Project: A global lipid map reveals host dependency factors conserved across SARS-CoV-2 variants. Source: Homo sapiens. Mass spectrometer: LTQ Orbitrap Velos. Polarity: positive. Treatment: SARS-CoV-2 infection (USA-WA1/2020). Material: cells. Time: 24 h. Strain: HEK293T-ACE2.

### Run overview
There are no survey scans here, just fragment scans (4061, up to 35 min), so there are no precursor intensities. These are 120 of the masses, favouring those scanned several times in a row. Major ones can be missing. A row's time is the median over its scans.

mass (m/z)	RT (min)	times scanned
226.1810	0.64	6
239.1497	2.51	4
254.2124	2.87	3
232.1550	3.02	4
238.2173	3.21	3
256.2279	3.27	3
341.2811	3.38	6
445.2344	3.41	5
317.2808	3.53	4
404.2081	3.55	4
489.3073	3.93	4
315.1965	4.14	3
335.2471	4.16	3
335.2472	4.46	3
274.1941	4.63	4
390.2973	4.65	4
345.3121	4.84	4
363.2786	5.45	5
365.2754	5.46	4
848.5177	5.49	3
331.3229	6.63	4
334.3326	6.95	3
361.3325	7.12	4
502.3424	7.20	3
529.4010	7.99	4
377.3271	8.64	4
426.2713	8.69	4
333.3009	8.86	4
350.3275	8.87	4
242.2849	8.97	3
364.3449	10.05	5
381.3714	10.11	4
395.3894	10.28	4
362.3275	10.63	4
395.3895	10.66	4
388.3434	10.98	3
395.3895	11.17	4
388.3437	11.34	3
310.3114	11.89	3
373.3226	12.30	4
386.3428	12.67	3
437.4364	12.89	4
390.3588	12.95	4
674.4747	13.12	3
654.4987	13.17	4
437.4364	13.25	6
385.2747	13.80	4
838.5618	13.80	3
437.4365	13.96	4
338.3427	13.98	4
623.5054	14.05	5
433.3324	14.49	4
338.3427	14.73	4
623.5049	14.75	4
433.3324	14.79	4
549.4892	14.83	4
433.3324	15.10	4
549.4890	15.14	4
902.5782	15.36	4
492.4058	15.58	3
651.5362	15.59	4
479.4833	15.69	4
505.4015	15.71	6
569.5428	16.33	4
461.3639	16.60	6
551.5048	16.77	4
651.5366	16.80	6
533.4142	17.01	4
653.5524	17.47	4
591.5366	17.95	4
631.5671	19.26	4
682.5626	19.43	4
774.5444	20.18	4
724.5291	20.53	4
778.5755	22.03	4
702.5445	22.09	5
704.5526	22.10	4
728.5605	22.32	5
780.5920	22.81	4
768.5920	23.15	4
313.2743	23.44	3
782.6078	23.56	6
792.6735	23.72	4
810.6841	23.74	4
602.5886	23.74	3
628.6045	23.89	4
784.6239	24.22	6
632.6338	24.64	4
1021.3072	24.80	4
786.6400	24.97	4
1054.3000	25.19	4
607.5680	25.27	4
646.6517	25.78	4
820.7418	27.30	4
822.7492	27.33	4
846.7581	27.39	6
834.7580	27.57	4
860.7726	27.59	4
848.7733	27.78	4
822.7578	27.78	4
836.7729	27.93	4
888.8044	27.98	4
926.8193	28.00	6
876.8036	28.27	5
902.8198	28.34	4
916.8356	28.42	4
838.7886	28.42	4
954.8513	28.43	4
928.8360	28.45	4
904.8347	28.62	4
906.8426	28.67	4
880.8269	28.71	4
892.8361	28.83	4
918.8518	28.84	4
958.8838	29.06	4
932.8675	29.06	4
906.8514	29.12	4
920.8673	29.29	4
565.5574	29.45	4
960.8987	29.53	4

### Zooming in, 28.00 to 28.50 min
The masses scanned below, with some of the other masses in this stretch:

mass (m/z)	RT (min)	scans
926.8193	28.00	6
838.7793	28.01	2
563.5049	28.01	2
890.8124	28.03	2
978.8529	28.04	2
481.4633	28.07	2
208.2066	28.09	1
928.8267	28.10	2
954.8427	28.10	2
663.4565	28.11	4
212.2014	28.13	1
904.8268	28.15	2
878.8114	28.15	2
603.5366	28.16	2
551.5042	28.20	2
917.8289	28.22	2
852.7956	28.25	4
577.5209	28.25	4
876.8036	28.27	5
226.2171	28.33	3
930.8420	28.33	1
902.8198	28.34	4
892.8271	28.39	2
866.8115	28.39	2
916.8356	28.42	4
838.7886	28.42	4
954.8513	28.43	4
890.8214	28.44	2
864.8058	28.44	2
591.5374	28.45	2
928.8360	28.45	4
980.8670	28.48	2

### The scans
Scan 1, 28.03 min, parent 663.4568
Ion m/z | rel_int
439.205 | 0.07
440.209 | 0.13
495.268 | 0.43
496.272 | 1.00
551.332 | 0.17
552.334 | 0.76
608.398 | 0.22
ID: Likely Tris(2,4-di-tert-butylphenyl)phosphate, CC(C)(C)c1ccc(OP(=O)(Oc2ccc(C(C)(C)C)cc2C(C)(C)C)Oc2ccc(C(C)(C)C)cc2C(C)(C)C)c(C(C)(C)C)c1 (C42H63O4P, [M+H]+).

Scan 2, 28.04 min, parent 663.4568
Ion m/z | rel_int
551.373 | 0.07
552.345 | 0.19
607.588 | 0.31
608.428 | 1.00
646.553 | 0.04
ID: Composition C42H64O4P+; not identified further. This scan alone may not settle the call.

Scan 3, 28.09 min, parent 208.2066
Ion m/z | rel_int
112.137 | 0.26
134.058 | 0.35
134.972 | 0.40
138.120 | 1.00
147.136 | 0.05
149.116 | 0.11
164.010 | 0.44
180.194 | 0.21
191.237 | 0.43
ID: Ion formula probably C14H26N+. Some main peaks are unassigned, so the spectrum may be mixed.

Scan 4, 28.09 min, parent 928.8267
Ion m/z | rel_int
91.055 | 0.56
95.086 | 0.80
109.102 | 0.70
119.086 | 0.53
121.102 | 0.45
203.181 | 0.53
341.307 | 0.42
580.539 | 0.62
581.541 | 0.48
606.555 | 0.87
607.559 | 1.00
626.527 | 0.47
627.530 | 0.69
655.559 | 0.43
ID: Composition C59H108NO6+; not identified further. The selected precursor is its M+2 isotope peak.

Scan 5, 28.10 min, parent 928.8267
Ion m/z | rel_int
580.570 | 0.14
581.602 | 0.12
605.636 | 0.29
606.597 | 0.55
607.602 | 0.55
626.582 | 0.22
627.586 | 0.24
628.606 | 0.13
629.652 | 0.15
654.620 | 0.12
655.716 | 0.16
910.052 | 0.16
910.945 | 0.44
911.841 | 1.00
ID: Ion formula probably C59H108NO6+. The selected precursor is its M+2 isotope peak.

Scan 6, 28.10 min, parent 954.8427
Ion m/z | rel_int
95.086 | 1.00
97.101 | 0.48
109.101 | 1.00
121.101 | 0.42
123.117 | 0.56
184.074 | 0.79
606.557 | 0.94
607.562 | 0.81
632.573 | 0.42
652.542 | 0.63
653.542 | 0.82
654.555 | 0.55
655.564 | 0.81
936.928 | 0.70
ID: Small ions: 123.117 C9H15+, 121.101 C9H13+, 109.101 C8H13+, 97.101 C7H13+, 95.086 C7H11+.

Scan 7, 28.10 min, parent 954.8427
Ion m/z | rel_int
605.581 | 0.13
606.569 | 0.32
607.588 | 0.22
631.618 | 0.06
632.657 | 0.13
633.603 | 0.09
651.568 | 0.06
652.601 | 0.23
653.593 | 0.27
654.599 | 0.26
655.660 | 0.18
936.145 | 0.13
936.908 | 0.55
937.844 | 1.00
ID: Composition C61H110NO6+; not identified further. The selected precursor is its M+2 isotope peak.

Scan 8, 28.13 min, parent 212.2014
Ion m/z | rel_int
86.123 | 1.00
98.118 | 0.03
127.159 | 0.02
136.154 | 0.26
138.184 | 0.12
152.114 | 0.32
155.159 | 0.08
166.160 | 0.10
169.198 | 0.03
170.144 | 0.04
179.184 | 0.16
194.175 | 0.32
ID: Likely formula C13H25NO ([M+H]+, ion C13H26NO+). Some main peaks are unassigned, so the spectrum may be mixed.

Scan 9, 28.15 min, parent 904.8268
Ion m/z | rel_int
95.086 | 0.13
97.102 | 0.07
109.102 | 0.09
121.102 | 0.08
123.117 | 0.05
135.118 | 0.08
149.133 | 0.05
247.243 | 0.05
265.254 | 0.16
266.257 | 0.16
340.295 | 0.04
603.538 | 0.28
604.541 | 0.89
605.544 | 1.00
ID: Composition C57H108NO6+; not identified further. The selected precursor is its M+2 isotope peak.

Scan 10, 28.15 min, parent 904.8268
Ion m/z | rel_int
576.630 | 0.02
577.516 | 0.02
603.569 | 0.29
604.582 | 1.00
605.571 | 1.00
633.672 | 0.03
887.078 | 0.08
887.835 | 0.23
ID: Composition C57H108NO6+; not identified further. The selected precursor is its M+2 isotope peak.

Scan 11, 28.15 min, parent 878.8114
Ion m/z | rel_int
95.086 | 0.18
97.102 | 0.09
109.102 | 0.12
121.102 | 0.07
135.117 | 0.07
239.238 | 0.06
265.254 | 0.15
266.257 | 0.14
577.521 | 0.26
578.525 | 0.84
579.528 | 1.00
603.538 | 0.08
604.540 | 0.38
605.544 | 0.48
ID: Ion formula probably C55H106NO6+. The selected precursor is its M+2 isotope peak.

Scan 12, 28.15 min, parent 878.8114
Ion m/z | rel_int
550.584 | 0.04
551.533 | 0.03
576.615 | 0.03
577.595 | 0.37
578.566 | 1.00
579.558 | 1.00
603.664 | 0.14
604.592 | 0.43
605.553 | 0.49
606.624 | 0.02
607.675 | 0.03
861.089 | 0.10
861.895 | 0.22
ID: Ion formula probably C55H106NO6+.

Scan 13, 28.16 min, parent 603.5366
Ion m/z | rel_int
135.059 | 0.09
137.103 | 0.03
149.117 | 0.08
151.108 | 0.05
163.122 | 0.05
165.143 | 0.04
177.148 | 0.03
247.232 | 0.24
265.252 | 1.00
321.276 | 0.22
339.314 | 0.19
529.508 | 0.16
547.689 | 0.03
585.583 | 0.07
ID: Composition C39H71O4+; not identified further. This scan alone may not settle the call.

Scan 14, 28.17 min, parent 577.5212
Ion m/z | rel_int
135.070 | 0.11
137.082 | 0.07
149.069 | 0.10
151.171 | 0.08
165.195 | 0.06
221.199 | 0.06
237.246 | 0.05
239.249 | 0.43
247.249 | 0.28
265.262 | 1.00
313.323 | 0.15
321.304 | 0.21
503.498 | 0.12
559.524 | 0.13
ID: Composition C37H69O4+; not identified further. This scan alone may not settle the call. Some main peaks are unassigned, so the spectrum may be mixed.

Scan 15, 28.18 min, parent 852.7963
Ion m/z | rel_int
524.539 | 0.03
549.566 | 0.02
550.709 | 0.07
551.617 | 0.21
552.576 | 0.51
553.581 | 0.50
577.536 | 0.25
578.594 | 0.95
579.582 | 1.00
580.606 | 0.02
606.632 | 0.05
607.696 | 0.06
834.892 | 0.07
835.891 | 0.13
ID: Ion formula probably C53H104NO6+. The selected precursor is its M+2 isotope peak.

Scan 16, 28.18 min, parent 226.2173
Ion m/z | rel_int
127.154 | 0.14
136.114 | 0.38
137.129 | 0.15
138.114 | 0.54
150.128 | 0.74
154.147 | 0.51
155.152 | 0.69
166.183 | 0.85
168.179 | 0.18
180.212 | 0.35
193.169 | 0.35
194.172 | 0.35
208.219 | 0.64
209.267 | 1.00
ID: Composition C14H28NO+; not identified further. This scan alone may not settle the call. Some main peaks are unassigned, so the spectrum may be mixed.

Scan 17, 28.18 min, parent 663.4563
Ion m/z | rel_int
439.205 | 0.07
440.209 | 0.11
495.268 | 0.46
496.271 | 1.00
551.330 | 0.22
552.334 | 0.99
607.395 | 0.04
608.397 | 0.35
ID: Likely Tris(2,4-di-tert-butylphenyl)phosphate, CC(C)(C)c1ccc(OP(=O)(Oc2ccc(C(C)(C)C)cc2C(C)(C)C)Oc2ccc(C(C)(C)C)cc2C(C)(C)C)c(C(C)(C)C)c1 (C42H63O4P, [M+H]+).

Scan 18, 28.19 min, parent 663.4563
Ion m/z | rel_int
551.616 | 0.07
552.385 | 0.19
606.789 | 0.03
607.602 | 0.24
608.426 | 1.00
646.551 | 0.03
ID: Composition C42H64O4P+; not identified further. This scan alone may not settle the call.

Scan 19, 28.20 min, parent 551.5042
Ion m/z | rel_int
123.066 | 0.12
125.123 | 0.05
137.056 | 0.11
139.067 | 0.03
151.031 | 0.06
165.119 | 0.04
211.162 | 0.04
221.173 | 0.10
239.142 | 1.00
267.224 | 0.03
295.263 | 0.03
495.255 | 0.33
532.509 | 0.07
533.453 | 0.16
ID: Composition C35H67O4+; not identified further. This scan alone may not settle the call.

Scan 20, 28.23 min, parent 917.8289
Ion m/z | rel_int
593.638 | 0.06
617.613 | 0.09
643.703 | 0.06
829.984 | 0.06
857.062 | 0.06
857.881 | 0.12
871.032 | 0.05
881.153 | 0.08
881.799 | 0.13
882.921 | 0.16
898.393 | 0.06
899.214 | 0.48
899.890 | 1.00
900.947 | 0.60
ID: Ion formula probably C57H109N2O6+. This ion alone may not settle the call. Some main peaks are unassigned, so the spectrum may be mixed.

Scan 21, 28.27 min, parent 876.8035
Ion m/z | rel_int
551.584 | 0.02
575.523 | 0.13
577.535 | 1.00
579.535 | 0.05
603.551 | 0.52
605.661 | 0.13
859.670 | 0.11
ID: Ion formula probably C55H106NO6+. This scan alone may not settle the call.

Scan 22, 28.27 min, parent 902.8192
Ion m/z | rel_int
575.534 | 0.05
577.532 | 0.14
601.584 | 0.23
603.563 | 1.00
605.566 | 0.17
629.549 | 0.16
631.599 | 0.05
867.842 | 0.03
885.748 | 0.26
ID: Ion formula probably C57H108NO6+.
Peak assignments:
603.563 C39H73NO3+•

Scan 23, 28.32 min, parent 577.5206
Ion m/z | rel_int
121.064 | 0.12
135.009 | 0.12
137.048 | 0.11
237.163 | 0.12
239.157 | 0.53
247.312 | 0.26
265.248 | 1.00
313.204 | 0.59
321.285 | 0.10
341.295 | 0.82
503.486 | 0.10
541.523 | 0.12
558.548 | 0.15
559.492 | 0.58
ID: Ion formula probably C37H69O4+. Some main peaks are unassigned, so the spectrum may be mixed.

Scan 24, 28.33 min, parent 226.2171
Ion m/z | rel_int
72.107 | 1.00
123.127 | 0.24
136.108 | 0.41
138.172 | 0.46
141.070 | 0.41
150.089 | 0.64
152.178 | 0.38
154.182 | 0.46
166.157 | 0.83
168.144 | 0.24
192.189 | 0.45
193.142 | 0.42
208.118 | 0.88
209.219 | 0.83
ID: Ion formula probably C14H28NO+. This scan alone may not settle the call. Some main peaks are unassigned, so the spectrum may be mixed.

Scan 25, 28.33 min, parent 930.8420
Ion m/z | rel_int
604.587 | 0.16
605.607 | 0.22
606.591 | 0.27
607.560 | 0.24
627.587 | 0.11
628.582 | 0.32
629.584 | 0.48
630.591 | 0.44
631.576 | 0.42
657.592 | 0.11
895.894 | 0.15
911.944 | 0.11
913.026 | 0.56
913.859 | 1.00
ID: Composition C59H110NO6+; not identified further. The selected precursor is its M+2 isotope peak.

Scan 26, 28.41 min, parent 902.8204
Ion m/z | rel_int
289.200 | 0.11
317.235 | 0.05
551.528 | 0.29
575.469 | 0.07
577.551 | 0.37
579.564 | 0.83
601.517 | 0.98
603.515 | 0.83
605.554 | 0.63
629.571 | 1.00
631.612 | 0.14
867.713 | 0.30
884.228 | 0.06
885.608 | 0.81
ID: Composition C57H108NO6+; not identified further.

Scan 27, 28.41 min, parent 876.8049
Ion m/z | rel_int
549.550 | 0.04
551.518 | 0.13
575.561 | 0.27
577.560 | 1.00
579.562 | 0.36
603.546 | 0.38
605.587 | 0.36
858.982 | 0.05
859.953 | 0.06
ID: Ion formula probably C55H106NO6+.
Peak assignments:
605.587 C40H77O3+
577.560 C38H73O3+

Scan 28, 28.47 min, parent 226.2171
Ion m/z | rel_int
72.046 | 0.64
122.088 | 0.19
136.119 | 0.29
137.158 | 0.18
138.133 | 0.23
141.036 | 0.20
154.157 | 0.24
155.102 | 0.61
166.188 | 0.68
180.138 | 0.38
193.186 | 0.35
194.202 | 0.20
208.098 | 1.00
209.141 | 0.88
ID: Ion formula probably C14H28NO+. This scan alone may not settle the call. Some main peaks are unassigned, so the spectrum may be mixed.

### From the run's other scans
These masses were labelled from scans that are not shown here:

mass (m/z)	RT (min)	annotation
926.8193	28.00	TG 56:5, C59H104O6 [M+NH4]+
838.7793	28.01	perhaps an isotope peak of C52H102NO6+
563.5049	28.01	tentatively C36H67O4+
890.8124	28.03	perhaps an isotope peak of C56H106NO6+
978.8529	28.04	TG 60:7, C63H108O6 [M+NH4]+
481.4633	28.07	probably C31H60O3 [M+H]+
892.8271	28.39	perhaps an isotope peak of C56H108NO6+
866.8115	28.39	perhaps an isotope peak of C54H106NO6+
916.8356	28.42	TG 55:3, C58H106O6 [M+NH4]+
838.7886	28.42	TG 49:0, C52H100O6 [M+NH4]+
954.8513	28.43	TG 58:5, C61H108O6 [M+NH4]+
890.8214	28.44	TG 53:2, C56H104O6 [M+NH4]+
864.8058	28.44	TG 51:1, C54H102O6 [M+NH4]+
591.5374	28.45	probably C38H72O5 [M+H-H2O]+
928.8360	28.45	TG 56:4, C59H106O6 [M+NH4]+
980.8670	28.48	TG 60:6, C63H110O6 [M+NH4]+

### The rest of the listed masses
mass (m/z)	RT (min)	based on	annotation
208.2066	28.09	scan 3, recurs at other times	tentatively C14H26N+ (the spectrum may be mixed) (perhaps background, or a peak's tail)
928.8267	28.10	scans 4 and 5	perhaps an isotope peak of C59H108NO6+
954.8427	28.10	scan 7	perhaps an isotope peak of C61H110NO6+
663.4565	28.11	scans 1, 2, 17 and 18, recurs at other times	likely Tris(2,4-di-tert-butylphenyl)phosphate, C42H63O4P [M+H]+, usually a lab contaminant (perhaps background, or a peak's tail)
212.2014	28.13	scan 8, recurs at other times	probably C13H25NO [M+H]+ (the spectrum may be mixed) (perhaps background, or a peak's tail)
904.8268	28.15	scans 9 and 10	perhaps an isotope peak of C57H108NO6+
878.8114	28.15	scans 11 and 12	perhaps an isotope peak of C55H106NO6+
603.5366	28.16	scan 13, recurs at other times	probably C39H71O4+ (perhaps background, or a peak's tail)
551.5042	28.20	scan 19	probably C35H67O4+
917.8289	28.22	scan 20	tentatively C57H109N2O6+ (the spectrum may be mixed)
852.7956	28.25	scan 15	perhaps an isotope peak of C53H104NO6+
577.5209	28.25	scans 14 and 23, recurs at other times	probably C37H69O4+ (the spectrum may be mixed) (perhaps background, or a peak's tail)
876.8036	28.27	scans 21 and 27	tentatively C55H106NO6+
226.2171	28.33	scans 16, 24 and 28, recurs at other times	probably C14H28NO+ (the spectrum may be mixed) (perhaps background, or a peak's tail)
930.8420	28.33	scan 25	perhaps an isotope peak of C59H110NO6+
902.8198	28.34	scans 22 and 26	tentatively C57H108NO6+